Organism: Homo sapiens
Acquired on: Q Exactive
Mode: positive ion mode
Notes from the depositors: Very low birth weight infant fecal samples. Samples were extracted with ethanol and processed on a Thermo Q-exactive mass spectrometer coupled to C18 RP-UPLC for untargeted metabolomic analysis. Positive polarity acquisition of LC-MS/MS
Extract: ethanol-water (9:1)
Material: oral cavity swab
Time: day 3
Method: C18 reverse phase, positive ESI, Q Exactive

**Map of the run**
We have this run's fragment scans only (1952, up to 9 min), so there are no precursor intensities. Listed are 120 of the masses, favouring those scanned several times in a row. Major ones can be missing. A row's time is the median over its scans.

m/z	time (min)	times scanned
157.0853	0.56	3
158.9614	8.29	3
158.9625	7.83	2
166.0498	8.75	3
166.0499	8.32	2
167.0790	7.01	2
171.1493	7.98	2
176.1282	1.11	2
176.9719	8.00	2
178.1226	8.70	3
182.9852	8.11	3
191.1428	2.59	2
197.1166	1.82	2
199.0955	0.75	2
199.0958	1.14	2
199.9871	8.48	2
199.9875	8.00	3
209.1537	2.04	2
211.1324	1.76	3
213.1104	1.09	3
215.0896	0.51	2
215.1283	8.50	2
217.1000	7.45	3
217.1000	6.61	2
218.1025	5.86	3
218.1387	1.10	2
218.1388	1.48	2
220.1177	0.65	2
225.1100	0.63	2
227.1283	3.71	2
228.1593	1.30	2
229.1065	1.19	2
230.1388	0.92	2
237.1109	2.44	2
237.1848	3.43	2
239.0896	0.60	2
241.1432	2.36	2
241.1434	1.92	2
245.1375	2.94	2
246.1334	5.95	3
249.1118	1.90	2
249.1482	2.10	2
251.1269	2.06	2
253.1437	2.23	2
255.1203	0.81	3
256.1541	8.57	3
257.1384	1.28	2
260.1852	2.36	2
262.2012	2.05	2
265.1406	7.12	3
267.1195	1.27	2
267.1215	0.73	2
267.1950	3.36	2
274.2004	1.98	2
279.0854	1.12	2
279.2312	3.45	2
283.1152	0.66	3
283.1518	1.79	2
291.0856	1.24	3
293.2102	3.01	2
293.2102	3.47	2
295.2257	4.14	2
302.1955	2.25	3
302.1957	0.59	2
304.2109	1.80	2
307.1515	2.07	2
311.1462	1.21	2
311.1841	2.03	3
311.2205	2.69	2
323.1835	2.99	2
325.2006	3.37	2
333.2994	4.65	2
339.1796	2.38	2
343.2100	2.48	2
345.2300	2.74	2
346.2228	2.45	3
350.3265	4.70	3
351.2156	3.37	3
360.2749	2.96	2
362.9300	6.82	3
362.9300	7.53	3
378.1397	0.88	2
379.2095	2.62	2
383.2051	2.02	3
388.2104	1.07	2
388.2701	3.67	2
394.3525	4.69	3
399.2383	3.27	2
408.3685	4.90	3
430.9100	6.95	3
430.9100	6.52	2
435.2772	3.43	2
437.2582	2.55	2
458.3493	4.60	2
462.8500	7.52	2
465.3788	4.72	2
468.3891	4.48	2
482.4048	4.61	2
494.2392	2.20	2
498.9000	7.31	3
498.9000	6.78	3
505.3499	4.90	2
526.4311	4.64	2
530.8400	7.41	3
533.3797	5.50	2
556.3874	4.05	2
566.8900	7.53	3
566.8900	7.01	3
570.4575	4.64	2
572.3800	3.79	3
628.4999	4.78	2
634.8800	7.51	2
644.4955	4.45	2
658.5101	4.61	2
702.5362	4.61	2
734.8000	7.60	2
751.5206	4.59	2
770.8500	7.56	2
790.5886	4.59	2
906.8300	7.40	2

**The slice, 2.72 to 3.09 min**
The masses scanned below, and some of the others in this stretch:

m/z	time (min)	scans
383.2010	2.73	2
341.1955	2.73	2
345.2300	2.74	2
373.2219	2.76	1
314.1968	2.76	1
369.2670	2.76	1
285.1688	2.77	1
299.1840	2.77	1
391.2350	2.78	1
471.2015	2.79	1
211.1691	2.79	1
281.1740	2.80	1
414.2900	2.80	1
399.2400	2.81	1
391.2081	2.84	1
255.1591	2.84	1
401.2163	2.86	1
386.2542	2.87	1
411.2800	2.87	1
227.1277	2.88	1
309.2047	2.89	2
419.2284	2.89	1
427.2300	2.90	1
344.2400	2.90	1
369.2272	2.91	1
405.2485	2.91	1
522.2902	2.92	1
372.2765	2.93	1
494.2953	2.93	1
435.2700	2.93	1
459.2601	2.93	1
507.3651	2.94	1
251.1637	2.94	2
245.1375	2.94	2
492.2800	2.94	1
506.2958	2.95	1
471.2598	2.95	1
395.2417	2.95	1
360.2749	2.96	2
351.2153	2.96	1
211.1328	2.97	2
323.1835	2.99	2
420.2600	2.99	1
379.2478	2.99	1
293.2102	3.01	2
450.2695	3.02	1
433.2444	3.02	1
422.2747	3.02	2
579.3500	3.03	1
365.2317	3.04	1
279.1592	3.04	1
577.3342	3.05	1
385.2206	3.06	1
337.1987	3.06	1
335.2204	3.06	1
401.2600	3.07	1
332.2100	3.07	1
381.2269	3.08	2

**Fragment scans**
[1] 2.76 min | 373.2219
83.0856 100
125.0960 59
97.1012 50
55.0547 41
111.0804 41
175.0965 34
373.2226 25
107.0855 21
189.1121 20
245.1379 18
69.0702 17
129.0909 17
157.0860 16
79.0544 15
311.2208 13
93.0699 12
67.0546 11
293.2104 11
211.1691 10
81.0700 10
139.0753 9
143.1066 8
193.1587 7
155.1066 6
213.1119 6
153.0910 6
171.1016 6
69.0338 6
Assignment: Best ion formula, uncertain: C19H33O7+. Confidence 0.88.
Peak formulas, by exact mass:
- 55.0547: C4H7+
- 67.0546: C5H7+
- 69.0338: C4H5O+
- 69.0702: C5H9+
- 79.0544: C6H7+
- 81.0700: C6H9+
- 83.0856: C6H11+
- 93.0699: C7H9+
- 97.1012: C7H13+
- 107.0855: C8H11+
- 111.0804: C7H11O+
- 129.0909: C7H13O2+
- 139.0753: C8H11O2+
- 143.1066: C8H15O2+
- 153.0910: C9H13O2+
- 155.1066: C9H15O2+
- 157.0860: C8H13O3+
- 171.1016: C9H15O3+
- 175.0965: C8H15O4+
- 189.1121: C9H17O4+
- 193.1587: C13H21O+
- 211.1691: C13H23O2+
- 213.1119: C11H17O4+
- 245.1379: C12H21O5+
- 293.2104: C18H29O3+ (CH4O4 lost)
- 311.2208: C18H31O4+ (CH2O3 lost)
- 373.2226: C19H33O7+ (precursor)

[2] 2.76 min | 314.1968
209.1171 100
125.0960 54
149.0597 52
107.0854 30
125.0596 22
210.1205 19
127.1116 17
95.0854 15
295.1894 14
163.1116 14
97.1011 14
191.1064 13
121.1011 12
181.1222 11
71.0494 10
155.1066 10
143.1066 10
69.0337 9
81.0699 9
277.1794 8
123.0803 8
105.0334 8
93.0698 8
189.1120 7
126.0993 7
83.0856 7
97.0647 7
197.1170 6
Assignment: Composition C16H28NO5+; not identified further. This ion alone may not settle the call. Confidence 0.94.
Peak formulas, by exact mass:
- 69.0337: C4H5O+
- 71.0494: C4H7O+
- 81.0699: C6H9+
- 83.0856: C6H11+
- 93.0698: C7H9+
- 95.0854: C7H11+
- 97.0647: C6H9O+
- 97.1011: C7H13+
- 105.0334: C7H5O+
- 107.0854: C8H11+
- 125.0596: C7H9O2+
- 127.1116: C8H15O+
- 143.1066: C8H15O2+
- 149.0597: C9H9O2+
- 155.1066: C9H15O2+
- 163.1116: C11H15O+
- 181.1222: C11H17O2+
- 189.1120: C9H17O4+
- 197.1170: C11H17O3+
- 209.1171: C12H17O3+

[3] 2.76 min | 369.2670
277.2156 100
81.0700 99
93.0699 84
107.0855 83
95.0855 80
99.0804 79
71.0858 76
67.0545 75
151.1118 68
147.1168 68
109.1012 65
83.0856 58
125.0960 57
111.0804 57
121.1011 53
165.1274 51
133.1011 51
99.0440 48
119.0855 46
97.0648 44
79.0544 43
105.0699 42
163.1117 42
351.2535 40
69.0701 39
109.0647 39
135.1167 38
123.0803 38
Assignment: Fragments with one fitting formula: 147.1168 C11H15+, 135.1167 C10H15+, 119.0855 C9H11+, 109.1012 C8H13+, 107.0855 C8H11+, 105.0699 C8H9+, 95.0855 C7H11+, 93.0699 C7H9+, 83.0856 C6H11+, 81.0700 C6H9+, 79.0544 C6H7+, 71.0858 C5H11+, 69.0701 C5H9+, 67.0545 C5H7+. Formula candidates: C22H33N4O+, score 0.22. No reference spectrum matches.

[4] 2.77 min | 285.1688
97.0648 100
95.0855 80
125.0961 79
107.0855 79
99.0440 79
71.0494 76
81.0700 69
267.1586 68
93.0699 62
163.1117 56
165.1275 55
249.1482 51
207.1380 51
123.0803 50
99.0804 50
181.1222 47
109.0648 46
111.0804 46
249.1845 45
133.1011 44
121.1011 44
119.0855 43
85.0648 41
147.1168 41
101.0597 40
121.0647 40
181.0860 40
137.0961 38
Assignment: C15H25O5+; most likely C15H24O5 as [M+H]+. No structure assigned. Confidence 0.78.
Ranked candidates for C15H24O5 [M+H]+:
- Dihydroartemisinin, CC1CCC2C(C)C(O)OC3OC4(C)CCC1C32OO4 0.11
- CC1CCC2C(C)C(O)OC3OCC4(C)CC1C32OO4 0.06
- none of these 0.83
Peak formulas, by exact mass:
- 71.0494: C4H7O+
- 81.0700: C6H9+
- 85.0648: C5H9O+
- 93.0699: C7H9+
- 95.0855: C7H11+
- 97.0648: C6H9O+
- 99.0440: C5H7O2+
- 99.0804: C6H11O+
- 101.0597: C5H9O2+
- 107.0855: C8H11+
- 109.0648: C7H9O+
- 111.0804: C7H11O+
- 119.0855: C9H11+
- 121.0647: C8H9O+
- 137.0961: C9H13O+
- 147.1168: C11H15+
- 163.1117: C11H15O+
- 165.1275: C11H17O+
- 181.0860: C10H13O3+
- 181.1222: C11H17O2+
- 207.1380: C13H19O2+ (C2H6O3 lost)
- 249.1482: C15H21O3+ (2 H2O lost)
- 267.1586: C15H23O4+ (H2O lost)

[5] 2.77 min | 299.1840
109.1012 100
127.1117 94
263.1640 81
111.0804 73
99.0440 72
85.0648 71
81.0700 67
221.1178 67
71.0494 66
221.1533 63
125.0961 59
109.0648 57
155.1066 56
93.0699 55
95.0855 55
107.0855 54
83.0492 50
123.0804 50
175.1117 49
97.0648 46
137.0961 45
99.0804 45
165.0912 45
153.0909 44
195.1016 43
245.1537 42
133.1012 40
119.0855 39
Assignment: Best ion formula, uncertain: C16H27O5+. Confidence 0.86.
Peak formulas, by exact mass:
- 71.0494: C4H7O+
- 81.0700: C6H9+
- 83.0492: C5H7O+
- 85.0648: C5H9O+
- 93.0699: C7H9+
- 95.0855: C7H11+
- 97.0648: C6H9O+
- 99.0440: C5H7O2+
- 99.0804: C6H11O+
- 107.0855: C8H11+
- 109.0648: C7H9O+
- 109.1012: C8H13+
- 111.0804: C7H11O+
- 119.0855: C9H11+
- 127.1117: C8H15O+
- 137.0961: C9H13O+
- 153.0909: C9H13O2+
- 155.1066: C9H15O2+
- 165.0912: C10H13O2+
- 195.1016: C11H15O3+
- 221.1178: C13H17O3+
- 221.1533: C14H21O2+ (C2H6O3 lost)
- 245.1537: C16H21O2+ (3 H2O lost)
- 263.1640: C16H23O3+ (2 H2O lost)

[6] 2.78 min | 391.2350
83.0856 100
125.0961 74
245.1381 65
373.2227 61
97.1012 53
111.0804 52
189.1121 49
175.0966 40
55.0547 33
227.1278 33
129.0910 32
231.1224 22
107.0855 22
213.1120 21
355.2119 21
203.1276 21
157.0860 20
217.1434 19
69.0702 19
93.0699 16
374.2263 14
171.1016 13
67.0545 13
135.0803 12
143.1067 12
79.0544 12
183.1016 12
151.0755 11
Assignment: Best ion formula, uncertain: C19H35O8+.
Peak formulas, by exact mass:
- 55.0547: C4H7+
- 67.0545: C5H7+
- 69.0702: C5H9+
- 79.0544: C6H7+
- 83.0856: C6H11+
- 93.0699: C7H9+
- 97.1012: C7H13+
- 107.0855: C8H11+
- 111.0804: C7H11O+
- 129.0910: C7H13O2+
- 143.1067: C8H15O2+
- 151.0755: C9H11O2+
- 157.0860: C8H13O3+
- 171.1016: C9H15O3+
- 175.0966: C8H15O4+
- 183.1016: C10H15O3+
- 189.1121: C9H17O4+
- 203.1276: C10H19O4+
- 213.1120: C11H17O4+
- 217.1434: C11H21O4+
- 227.1278: C12H19O4+
- 231.1224: C11H19O5+
- 245.1381: C12H21O5+
- 355.2119: C19H31O6+ (2 H2O lost)
- 373.2227: C19H33O7+ (H2O lost)

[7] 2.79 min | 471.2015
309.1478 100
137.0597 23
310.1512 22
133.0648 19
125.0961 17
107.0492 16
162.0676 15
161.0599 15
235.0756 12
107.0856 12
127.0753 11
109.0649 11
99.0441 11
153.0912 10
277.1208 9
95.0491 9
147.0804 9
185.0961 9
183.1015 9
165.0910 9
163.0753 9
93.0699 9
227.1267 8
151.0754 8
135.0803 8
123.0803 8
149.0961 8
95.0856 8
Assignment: Best ion formula, uncertain: C26H31O8+. Confidence 0.75.
Peak formulas, by exact mass:
- 93.0699: C7H9+
- 95.0491: C6H7O+
- 95.0856: C7H11+
- 99.0441: C5H7O2+
- 107.0492: C7H7O+
- 107.0856: C8H11+
- 109.0649: C7H9O+
- 127.0753: C7H11O2+
- 133.0648: C9H9O+
- 137.0597: C8H9O2+
- 147.0804: C10H11O+
- 151.0754: C9H11O2+
- 153.0912: C9H13O2+
- 161.0599: C10H9O2+
- 163.0753: C10H11O2+
- 165.0910: C10H13O2+
- 183.1015: C10H15O3+
- 185.0961: C13H13O+
- 227.1267: C12H19O4+
- 235.0756: C16H11O2+
- 277.1208: C19H17O2+
- 309.1478: C20H21O3+

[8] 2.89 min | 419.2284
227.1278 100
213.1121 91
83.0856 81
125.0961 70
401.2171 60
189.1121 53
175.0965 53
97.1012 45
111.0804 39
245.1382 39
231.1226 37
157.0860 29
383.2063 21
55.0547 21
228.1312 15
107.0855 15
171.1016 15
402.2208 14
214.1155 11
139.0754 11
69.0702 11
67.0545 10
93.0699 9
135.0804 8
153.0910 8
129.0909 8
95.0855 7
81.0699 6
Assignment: Best ion formula, uncertain: C20H35O9+.
Peak formulas, by exact mass:
- 55.0547: C4H7+
- 67.0545: C5H7+
- 69.0702: C5H9+
- 81.0699: C6H9+
- 83.0856: C6H11+
- 93.0699: C7H9+
- 95.0855: C7H11+
- 97.1012: C7H13+
- 107.0855: C8H11+
- 111.0804: C7H11O+
- 129.0909: C7H13O2+
- 139.0754: C8H11O2+
- 153.0910: C9H13O2+
- 157.0860: C8H13O3+
- 171.1016: C9H15O3+
- 175.0965: C8H15O4+
- 189.1121: C9H17O4+
- 213.1121: C11H17O4+
- 227.1278: C12H19O4+
- 231.1226: C11H19O5+
- 245.1382: C12H21O5+
- 383.2063: C20H31O7+ (2 H2O lost)
- 401.2171: C20H33O8+ (H2O lost)

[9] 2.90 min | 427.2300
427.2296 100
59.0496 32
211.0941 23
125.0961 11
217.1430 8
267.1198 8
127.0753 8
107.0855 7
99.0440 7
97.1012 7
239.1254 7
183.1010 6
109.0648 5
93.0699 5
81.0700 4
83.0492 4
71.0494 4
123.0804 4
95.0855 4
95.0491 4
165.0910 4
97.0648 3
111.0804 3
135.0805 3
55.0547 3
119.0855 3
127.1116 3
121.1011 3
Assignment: Best ion formula, uncertain: C20H36NaO8+.
Peak formulas, by exact mass:
- 55.0547: C4H7+
- 59.0496: C3H7O+
- 71.0494: C4H7O+
- 81.0700: C6H9+
- 83.0492: C5H7O+
- 93.0699: C7H9+
- 95.0491: C6H7O+
- 95.0855: C7H11+
- 97.0648: C6H9O+
- 97.1012: C7H13+
- 99.0440: C5H7O2+
- 107.0855: C8H11+
- 109.0648: C7H9O+
- 111.0804: C7H11O+
- 119.0855: C9H11+
- 127.0753: C7H11O2+
- 127.1116: C8H15O+
- 165.0910: C10H13O2+
- 183.1010: C10H15O3+
- 211.0941: C9H16NaO4+
- 217.1430: C11H21O4+
- 239.1254: C11H20NaO4+
- 267.1198: C12H20NaO5+
- 427.2296: C20H36NaO8+ (precursor)

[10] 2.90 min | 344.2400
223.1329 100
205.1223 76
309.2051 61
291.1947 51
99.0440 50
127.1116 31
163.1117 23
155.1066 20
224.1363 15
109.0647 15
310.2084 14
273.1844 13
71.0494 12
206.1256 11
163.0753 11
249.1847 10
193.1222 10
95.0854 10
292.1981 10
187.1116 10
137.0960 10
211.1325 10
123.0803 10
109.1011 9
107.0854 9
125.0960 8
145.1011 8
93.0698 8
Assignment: C18H34NO5+; most likely C18H30O5 as [M+NH4]+. No structure assigned. This scan alone may not settle the call. Confidence 0.77.
Peak formulas, by exact mass:
- 71.0494: C4H7O+
- 93.0698: C7H9+
- 95.0854: C7H11+
- 99.0440: C5H7O2+
- 107.0854: C8H11+
- 109.0647: C7H9O+
- 109.1011: C8H13+
- 127.1116: C8H15O+
- 137.0960: C9H13O+
- 145.1011: C11H13+
- 155.1066: C9H15O2+
- 163.0753: C10H11O2+
- 163.1117: C11H15O+
- 187.1116: C13H15O+
- 211.1325: C12H19O3+
- 249.1847: C16H25O2+
- 273.1844: C18H25O2+
- 291.1947: C18H27O3+ (2 H2O + NH3 lost)
- 309.2051: C18H29O4+ (H2O + NH3 lost)

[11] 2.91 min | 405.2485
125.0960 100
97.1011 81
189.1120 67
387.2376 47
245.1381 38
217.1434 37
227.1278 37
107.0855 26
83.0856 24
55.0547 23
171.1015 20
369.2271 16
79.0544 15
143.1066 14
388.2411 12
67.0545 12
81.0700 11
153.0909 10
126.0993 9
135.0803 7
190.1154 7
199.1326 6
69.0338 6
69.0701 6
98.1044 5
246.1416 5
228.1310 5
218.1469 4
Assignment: Best ion formula, uncertain: C20H37O8+.
Peak formulas, by exact mass:
- 55.0547: C4H7+
- 67.0545: C5H7+
- 69.0338: C4H5O+
- 69.0701: C5H9+
- 79.0544: C6H7+
- 81.0700: C6H9+
- 83.0856: C6H11+
- 97.1011: C7H13+
- 107.0855: C8H11+
- 143.1066: C8H15O2+
- 153.0909: C9H13O2+
- 171.1015: C9H15O3+
- 189.1120: C9H17O4+
- 199.1326: C11H19O3+
- 217.1434: C11H21O4+
- 227.1278: C12H19O4+
- 245.1381: C12H21O5+
- 369.2271: C20H33O6+ (2 H2O lost)
- 387.2376: C20H35O7+ (H2O lost)

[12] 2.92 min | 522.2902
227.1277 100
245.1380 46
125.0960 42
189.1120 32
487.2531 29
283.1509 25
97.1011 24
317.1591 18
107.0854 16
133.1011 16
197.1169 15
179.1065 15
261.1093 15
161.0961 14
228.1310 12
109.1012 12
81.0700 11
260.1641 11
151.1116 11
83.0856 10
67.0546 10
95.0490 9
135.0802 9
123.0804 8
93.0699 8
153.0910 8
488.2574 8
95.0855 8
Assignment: Best ion formula, uncertain: C24H44NO11+.
Peak formulas, by exact mass:
- 67.0546: C5H7+
- 81.0700: C6H9+
- 83.0856: C6H11+
- 93.0699: C7H9+
- 95.0490: C6H7O+
- 95.0855: C7H11+
- 97.1011: C7H13+
- 107.0854: C8H11+
- 109.1012: C8H13+
- 151.1116: C10H15O+
- 153.0910: C9H13O2+
- 161.0961: C11H13O+
- 179.1065: C11H15O2+
- 189.1120: C9H17O4+
- 197.1169: C11H17O3+
- 227.1277: C12H19O4+
- 245.1380: C12H21O5+
- 260.1641: C16H22NO2+
- 317.1591: C15H25O7+
- 487.2531: C24H39O10+ (H2O + NH3 lost)

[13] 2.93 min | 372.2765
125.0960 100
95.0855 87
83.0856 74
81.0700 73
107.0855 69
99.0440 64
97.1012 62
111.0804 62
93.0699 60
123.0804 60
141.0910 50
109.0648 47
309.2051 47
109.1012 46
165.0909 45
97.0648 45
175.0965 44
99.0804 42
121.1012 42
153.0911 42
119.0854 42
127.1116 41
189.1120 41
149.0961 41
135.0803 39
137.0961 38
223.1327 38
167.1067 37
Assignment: C20H38NO5+; most likely C20H34O5 as [M+NH4]+. No structure assigned. This scan alone may not settle the call. Confidence 0.77.
Peak formulas, by exact mass:
- 81.0700: C6H9+
- 83.0856: C6H11+
- 93.0699: C7H9+
- 95.0855: C7H11+
- 97.0648: C6H9O+
- 97.1012: C7H13+
- 99.0440: C5H7O2+
- 99.0804: C6H11O+
- 107.0855: C8H11+
- 109.0648: C7H9O+
- 109.1012: C8H13+
- 111.0804: C7H11O+
- 119.0854: C9H11+
- 127.1116: C8H15O+
- 137.0961: C9H13O+
- 141.0910: C8H13O2+
- 153.0911: C9H13O2+
- 165.0909: C10H13O2+
- 167.1067: C10H15O2+
- 175.0965: C8H15O4+
- 189.1120: C9H17O4+
- 309.2051: C18H29O4+

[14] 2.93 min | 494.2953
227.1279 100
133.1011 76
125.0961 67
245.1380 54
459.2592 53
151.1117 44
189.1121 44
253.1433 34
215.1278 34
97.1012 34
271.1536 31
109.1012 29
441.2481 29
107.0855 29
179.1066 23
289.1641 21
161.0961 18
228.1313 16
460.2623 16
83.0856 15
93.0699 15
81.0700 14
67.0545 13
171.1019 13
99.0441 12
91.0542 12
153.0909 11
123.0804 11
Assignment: Best ion formula, uncertain: C23H44NO10+.
Peak formulas, by exact mass:
- 67.0545: C5H7+
- 81.0700: C6H9+
- 83.0856: C6H11+
- 91.0542: C7H7+
- 93.0699: C7H9+
- 97.1012: C7H13+
- 99.0441: C5H7O2+
- 107.0855: C8H11+
- 109.1012: C8H13+
- 151.1117: C10H15O+
- 153.0909: C9H13O2+
- 161.0961: C11H13O+
- 171.1019: C9H15O3+
- 179.1066: C11H15O2+
- 189.1121: C9H17O4+
- 215.1278: C11H19O4+
- 227.1279: C12H19O4+
- 245.1380: C12H21O5+
- 253.1433: C14H21O4+
- 271.1536: C14H23O5+
- 289.1641: C14H25O6+
- 441.2481: C23H37O8+ (2 H2O + NH3 lost)
- 459.2592: C23H39O9+ (H2O + NH3 lost)

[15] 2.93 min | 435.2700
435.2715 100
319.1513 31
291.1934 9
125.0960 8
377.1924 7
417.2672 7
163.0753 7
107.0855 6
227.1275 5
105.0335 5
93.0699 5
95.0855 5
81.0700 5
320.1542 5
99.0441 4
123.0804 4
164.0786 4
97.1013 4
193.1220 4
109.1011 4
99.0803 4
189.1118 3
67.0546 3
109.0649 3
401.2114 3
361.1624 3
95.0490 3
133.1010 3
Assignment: Best ion formula, uncertain: C25H39O6+. The call may need more than this one scan. Confidence 0.54.
Peak formulas, by exact mass:
- 67.0546: C5H7+
- 81.0700: C6H9+
- 93.0699: C7H9+
- 95.0490: C6H7O+
- 95.0855: C7H11+
- 97.1013: C7H13+
- 99.0441: C5H7O2+
- 99.0803: C6H11O+
- 105.0335: C7H5O+
- 107.0855: C8H11+
- 109.0649: C7H9O+
- 109.1011: C8H13+
- 163.0753: C10H11O2+
- 189.1118: C9H17O4+
- 193.1220: C12H17O2+
- 227.1275: C12H19O4+
- 291.1934: C18H27O3+
- 319.1513: C18H23O5+
- 377.1924: C21H29O6+ (C4H10 lost)
- 417.2672: C25H37O5+ (H2O lost)
- 435.2715: C25H39O6+ (precursor)

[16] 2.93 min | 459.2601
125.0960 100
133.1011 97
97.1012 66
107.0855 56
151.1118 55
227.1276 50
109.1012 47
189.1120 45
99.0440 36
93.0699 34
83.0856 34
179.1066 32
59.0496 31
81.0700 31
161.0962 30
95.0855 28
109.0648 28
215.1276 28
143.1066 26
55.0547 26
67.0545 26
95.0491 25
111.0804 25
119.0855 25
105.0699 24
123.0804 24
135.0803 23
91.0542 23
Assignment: Best ion formula, uncertain: C23H39O9+. Confidence 0.83.
Peak formulas, by exact mass:
- 55.0547: C4H7+
- 59.0496: C3H7O+
- 67.0545: C5H7+
- 81.0700: C6H9+
- 83.0856: C6H11+
- 91.0542: C7H7+
- 93.0699: C7H9+
- 95.0491: C6H7O+
- 95.0855: C7H11+
- 97.1012: C7H13+
- 99.0440: C5H7O2+
- 105.0699: C8H9+
- 107.0855: C8H11+
- 109.0648: C7H9O+
- 109.1012: C8H13+
- 111.0804: C7H11O+
- 119.0855: C9H11+
- 143.1066: C8H15O2+
- 151.1118: C10H15O+
- 161.0962: C11H13O+
- 179.1066: C11H15O2+
- 189.1120: C9H17O4+
- 215.1276: C11H19O4+
- 227.1276: C12H19O4+

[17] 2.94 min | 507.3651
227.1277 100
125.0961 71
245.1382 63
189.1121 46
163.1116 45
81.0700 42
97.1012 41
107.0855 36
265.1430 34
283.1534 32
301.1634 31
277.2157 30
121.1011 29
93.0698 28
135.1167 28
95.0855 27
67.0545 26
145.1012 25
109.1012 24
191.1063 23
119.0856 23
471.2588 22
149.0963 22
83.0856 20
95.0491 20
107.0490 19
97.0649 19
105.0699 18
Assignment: C30H51O6+; most likely C30H50O6 as [M+H]+. No structure assigned. This scan alone may not settle the call. Confidence 0.72.
Peak formulas, by exact mass:
- 67.0545: C5H7+
- 81.0700: C6H9+
- 83.0856: C6H11+
- 93.0698: C7H9+
- 95.0491: C6H7O+
- 95.0855: C7H11+
- 97.0649: C6H9O+
- 97.1012: C7H13+
- 105.0699: C8H9+
- 107.0490: C7H7O+
- 107.0855: C8H11+
- 109.1012: C8H13+
- 119.0856: C9H11+
- 135.1167: C10H15+
- 145.1012: C11H13+
- 163.1116: C11H15O+
- 189.1121: C9H17O4+
- 191.1063: C12H15O2+
- 227.1277: C12H19O4+
- 245.1382: C12H21O5+
- 265.1430: C15H21O4+
- 277.2157: C18H29O2+
- 283.1534: C15H23O5+
- 301.1634: C15H25O6+

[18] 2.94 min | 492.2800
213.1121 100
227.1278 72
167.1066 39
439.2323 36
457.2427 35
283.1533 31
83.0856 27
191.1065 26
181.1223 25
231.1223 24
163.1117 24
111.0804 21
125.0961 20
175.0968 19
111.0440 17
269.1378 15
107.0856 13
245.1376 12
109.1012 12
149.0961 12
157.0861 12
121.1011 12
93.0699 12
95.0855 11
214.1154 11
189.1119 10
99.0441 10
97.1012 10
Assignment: Best ion formula, uncertain: C23H42NO10+.
Peak formulas, by exact mass:
- 83.0856: C6H11+
- 93.0699: C7H9+
- 95.0855: C7H11+
- 97.1012: C7H13+
- 99.0441: C5H7O2+
- 107.0856: C8H11+
- 109.1012: C8H13+
- 111.0440: C6H7O2+
- 111.0804: C7H11O+
- 157.0861: C8H13O3+
- 163.1117: C11H15O+
- 167.1066: C10H15O2+
- 175.0968: C8H15O4+
- 181.1223: C11H17O2+
- 189.1119: C9H17O4+
- 191.1065: C12H15O2+
- 213.1121: C11H17O4+
- 227.1278: C12H19O4+
- 231.1223: C11H19O5+
- 245.1376: C12H21O5+
- 269.1378: C14H21O5+
- 283.1533: C15H23O5+
- 439.2323: C23H35O8+ (2 H2O + NH3 lost)
- 457.2427: C23H37O9+ (H2O + NH3 lost)

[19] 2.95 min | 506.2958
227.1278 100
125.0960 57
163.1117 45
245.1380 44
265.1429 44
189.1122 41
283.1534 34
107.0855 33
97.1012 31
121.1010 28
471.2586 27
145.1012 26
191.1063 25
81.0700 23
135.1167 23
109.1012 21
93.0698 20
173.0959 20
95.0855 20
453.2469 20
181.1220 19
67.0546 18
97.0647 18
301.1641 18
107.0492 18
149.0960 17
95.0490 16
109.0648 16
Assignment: Best ion formula, uncertain: C24H44NO10+.
Peak formulas, by exact mass:
- 67.0546: C5H7+
- 81.0700: C6H9+
- 93.0698: C7H9+
- 95.0490: C6H7O+
- 95.0855: C7H11+
- 97.0647: C6H9O+
- 97.1012: C7H13+
- 107.0492: C7H7O+
- 107.0855: C8H11+
- 109.0648: C7H9O+
- 109.1012: C8H13+
- 135.1167: C10H15+
- 145.1012: C11H13+
- 163.1117: C11H15O+
- 173.0959: C12H13O+
- 181.1220: C11H17O2+
- 189.1122: C9H17O4+
- 191.1063: C12H15O2+
- 227.1278: C12H19O4+
- 245.1380: C12H21O5+
- 265.1429: C15H21O4+
- 283.1534: C15H23O5+
- 301.1641: C15H25O6+
- 453.2469: C24H37O8+ (2 H2O + NH3 lost)
- 471.2586: C24H39O9+ (H2O + NH3 lost)

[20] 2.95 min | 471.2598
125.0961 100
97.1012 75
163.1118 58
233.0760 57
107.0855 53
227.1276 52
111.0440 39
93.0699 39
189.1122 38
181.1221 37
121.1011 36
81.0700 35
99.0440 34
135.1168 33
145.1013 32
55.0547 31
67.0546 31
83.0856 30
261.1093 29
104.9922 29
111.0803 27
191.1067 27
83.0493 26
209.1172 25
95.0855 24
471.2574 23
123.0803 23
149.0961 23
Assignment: Best ion formula, uncertain: C24H39O9+. Confidence 0.88.
Peak formulas, by exact mass:
- 55.0547: C4H7+
- 67.0546: C5H7+
- 81.0700: C6H9+
- 83.0493: C5H7O+
- 83.0856: C6H11+
- 93.0699: C7H9+
- 95.0855: C7H11+
- 97.1012: C7H13+
- 99.0440: C5H7O2+
- 107.0855: C8H11+
- 111.0440: C6H7O2+
- 111.0803: C7H11O+
- 135.1168: C10H15+
- 145.1013: C11H13+
- 163.1118: C11H15O+
- 181.1221: C11H17O2+
- 189.1122: C9H17O4+
- 191.1067: C12H15O2+
- 209.1172: C12H17O3+
- 227.1276: C12H19O4+
- 471.2574: C24H39O9+ (precursor)

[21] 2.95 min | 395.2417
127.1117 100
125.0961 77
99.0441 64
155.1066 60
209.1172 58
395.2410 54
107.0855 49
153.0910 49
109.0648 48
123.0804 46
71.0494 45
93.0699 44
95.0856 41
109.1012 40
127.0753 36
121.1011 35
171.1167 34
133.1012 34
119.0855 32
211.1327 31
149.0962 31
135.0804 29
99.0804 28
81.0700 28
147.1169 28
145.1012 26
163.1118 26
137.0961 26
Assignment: Best ion formula, uncertain: C22H35O6+. Confidence 0.67.
Peak formulas, by exact mass:
- 71.0494: C4H7O+
- 81.0700: C6H9+
- 93.0699: C7H9+
- 95.0856: C7H11+
- 99.0441: C5H7O2+
- 99.0804: C6H11O+
- 107.0855: C8H11+
- 109.0648: C7H9O+
- 109.1012: C8H13+
- 119.0855: C9H11+
- 127.0753: C7H11O2+
- 127.1117: C8H15O+
- 137.0961: C9H13O+
- 145.1012: C11H13+
- 147.1169: C11H15+
- 153.0910: C9H13O2+
- 155.1066: C9H15O2+
- 163.1118: C11H15O+
- 171.1167: C13H15+
- 209.1172: C12H17O3+
- 211.1327: C12H19O3+
- 395.2410: C22H35O6+ (precursor)

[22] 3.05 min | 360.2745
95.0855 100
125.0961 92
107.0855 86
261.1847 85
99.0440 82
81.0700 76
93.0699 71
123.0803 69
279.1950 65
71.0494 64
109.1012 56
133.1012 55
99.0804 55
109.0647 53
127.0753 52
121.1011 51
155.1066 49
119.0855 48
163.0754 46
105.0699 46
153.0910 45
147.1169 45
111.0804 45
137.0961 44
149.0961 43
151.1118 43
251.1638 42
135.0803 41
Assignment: C19H38NO5+; most likely C19H34O5 as [M+NH4]+. No structure assigned. Confidence 0.96.
Peak formulas, by exact mass:
- 71.0494: C4H7O+
- 81.0700: C6H9+
- 93.0699: C7H9+
- 95.0855: C7H11+
- 99.0440: C5H7O2+
- 99.0804: C6H11O+
- 105.0699: C8H9+
- 107.0855: C8H11+
- 109.0647: C7H9O+
- 109.1012: C8H13+
- 111.0804: C7H11O+
- 119.0855: C9H11+
- 127.0753: C7H11O2+
- 137.0961: C9H13O+
- 147.1169: C11H15+
- 151.1118: C10H15O+
- 153.0910: C9H13O2+
- 155.1066: C9H15O2+
- 163.0754: C10H11O2+
- 261.1847: C17H25O2+
- 279.1950: C17H27O3+

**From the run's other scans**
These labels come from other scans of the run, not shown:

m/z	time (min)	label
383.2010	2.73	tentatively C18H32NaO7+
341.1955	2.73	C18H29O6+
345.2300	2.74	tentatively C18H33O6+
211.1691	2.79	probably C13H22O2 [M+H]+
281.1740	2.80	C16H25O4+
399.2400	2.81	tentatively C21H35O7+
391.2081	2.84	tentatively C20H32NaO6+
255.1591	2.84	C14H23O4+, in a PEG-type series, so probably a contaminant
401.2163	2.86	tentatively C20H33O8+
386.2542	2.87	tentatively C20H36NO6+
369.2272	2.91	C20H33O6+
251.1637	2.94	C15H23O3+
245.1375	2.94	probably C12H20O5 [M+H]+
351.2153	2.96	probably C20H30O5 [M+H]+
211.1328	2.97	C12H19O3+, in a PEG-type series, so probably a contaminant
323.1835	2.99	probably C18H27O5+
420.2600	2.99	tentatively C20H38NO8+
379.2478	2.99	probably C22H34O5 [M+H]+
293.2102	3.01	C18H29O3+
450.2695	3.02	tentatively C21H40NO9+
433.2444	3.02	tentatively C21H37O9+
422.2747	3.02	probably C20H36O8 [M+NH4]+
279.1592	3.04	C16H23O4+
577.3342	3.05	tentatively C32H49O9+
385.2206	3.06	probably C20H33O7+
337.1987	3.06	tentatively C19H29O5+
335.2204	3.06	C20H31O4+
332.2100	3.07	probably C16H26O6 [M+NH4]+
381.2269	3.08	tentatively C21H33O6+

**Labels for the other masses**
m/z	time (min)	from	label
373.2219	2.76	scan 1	tentatively C19H33O7+
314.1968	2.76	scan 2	probably C16H28NO5+
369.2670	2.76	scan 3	unknown
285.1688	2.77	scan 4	probably C15H24O5 [M+H]+
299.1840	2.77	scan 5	tentatively C16H27O5+, in a PEG-type series, so probably a contaminant
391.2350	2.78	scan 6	tentatively C19H35O8+
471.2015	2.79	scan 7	tentatively C26H31O8+
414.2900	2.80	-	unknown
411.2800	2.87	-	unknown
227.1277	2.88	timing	probably [M+H-H2O]+ of the molecule that gives 245.1375 (C12H20O5)
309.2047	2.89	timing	probably [M+H-H2O]+ of the molecule that gives 344.2400 (C18H30O5)
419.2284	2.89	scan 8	tentatively C20H35O9+
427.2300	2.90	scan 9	tentatively C20H36NaO8+
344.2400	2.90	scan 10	probably C18H30O5 [M+NH4]+
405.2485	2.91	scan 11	tentatively C20H37O8+
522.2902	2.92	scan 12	tentatively C24H44NO11+
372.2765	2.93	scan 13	probably C20H34O5 [M+NH4]+
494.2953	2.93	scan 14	tentatively C23H44NO10+
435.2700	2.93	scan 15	tentatively C25H39O6+
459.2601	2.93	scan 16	tentatively C23H39O9+
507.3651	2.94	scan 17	probably C30H50O6 [M+H]+
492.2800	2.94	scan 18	tentatively C23H42NO10+
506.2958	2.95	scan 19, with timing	probably [2M+NH4]+ of the molecule that gives 245.1375 (C12H20O5)
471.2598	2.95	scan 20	tentatively C24H39O9+
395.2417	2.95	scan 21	tentatively C22H35O6+
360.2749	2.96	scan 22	probably C19H34O5 [M+NH4]+
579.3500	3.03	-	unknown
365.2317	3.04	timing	probably [M+Na]+ of the molecule that gives 360.2749 (C19H34O5)
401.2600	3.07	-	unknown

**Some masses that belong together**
- At 2.90 min, 2 masses probably come from one molecule, C18H30O5: 344.2400 [M+NH4]+ and 309.2047 [M+H-H2O]+.
- At 2.94 min, 3 masses probably come from one molecule, C12H20O5: 245.1375 [M+H]+, 227.1277 [M+H-H2O]+ and 506.2958 [2M+NH4]+.
- At 2.96 min, 2 masses probably come from one molecule, C19H34O5: 360.2749 [M+NH4]+ and 365.2317 [M+Na]+.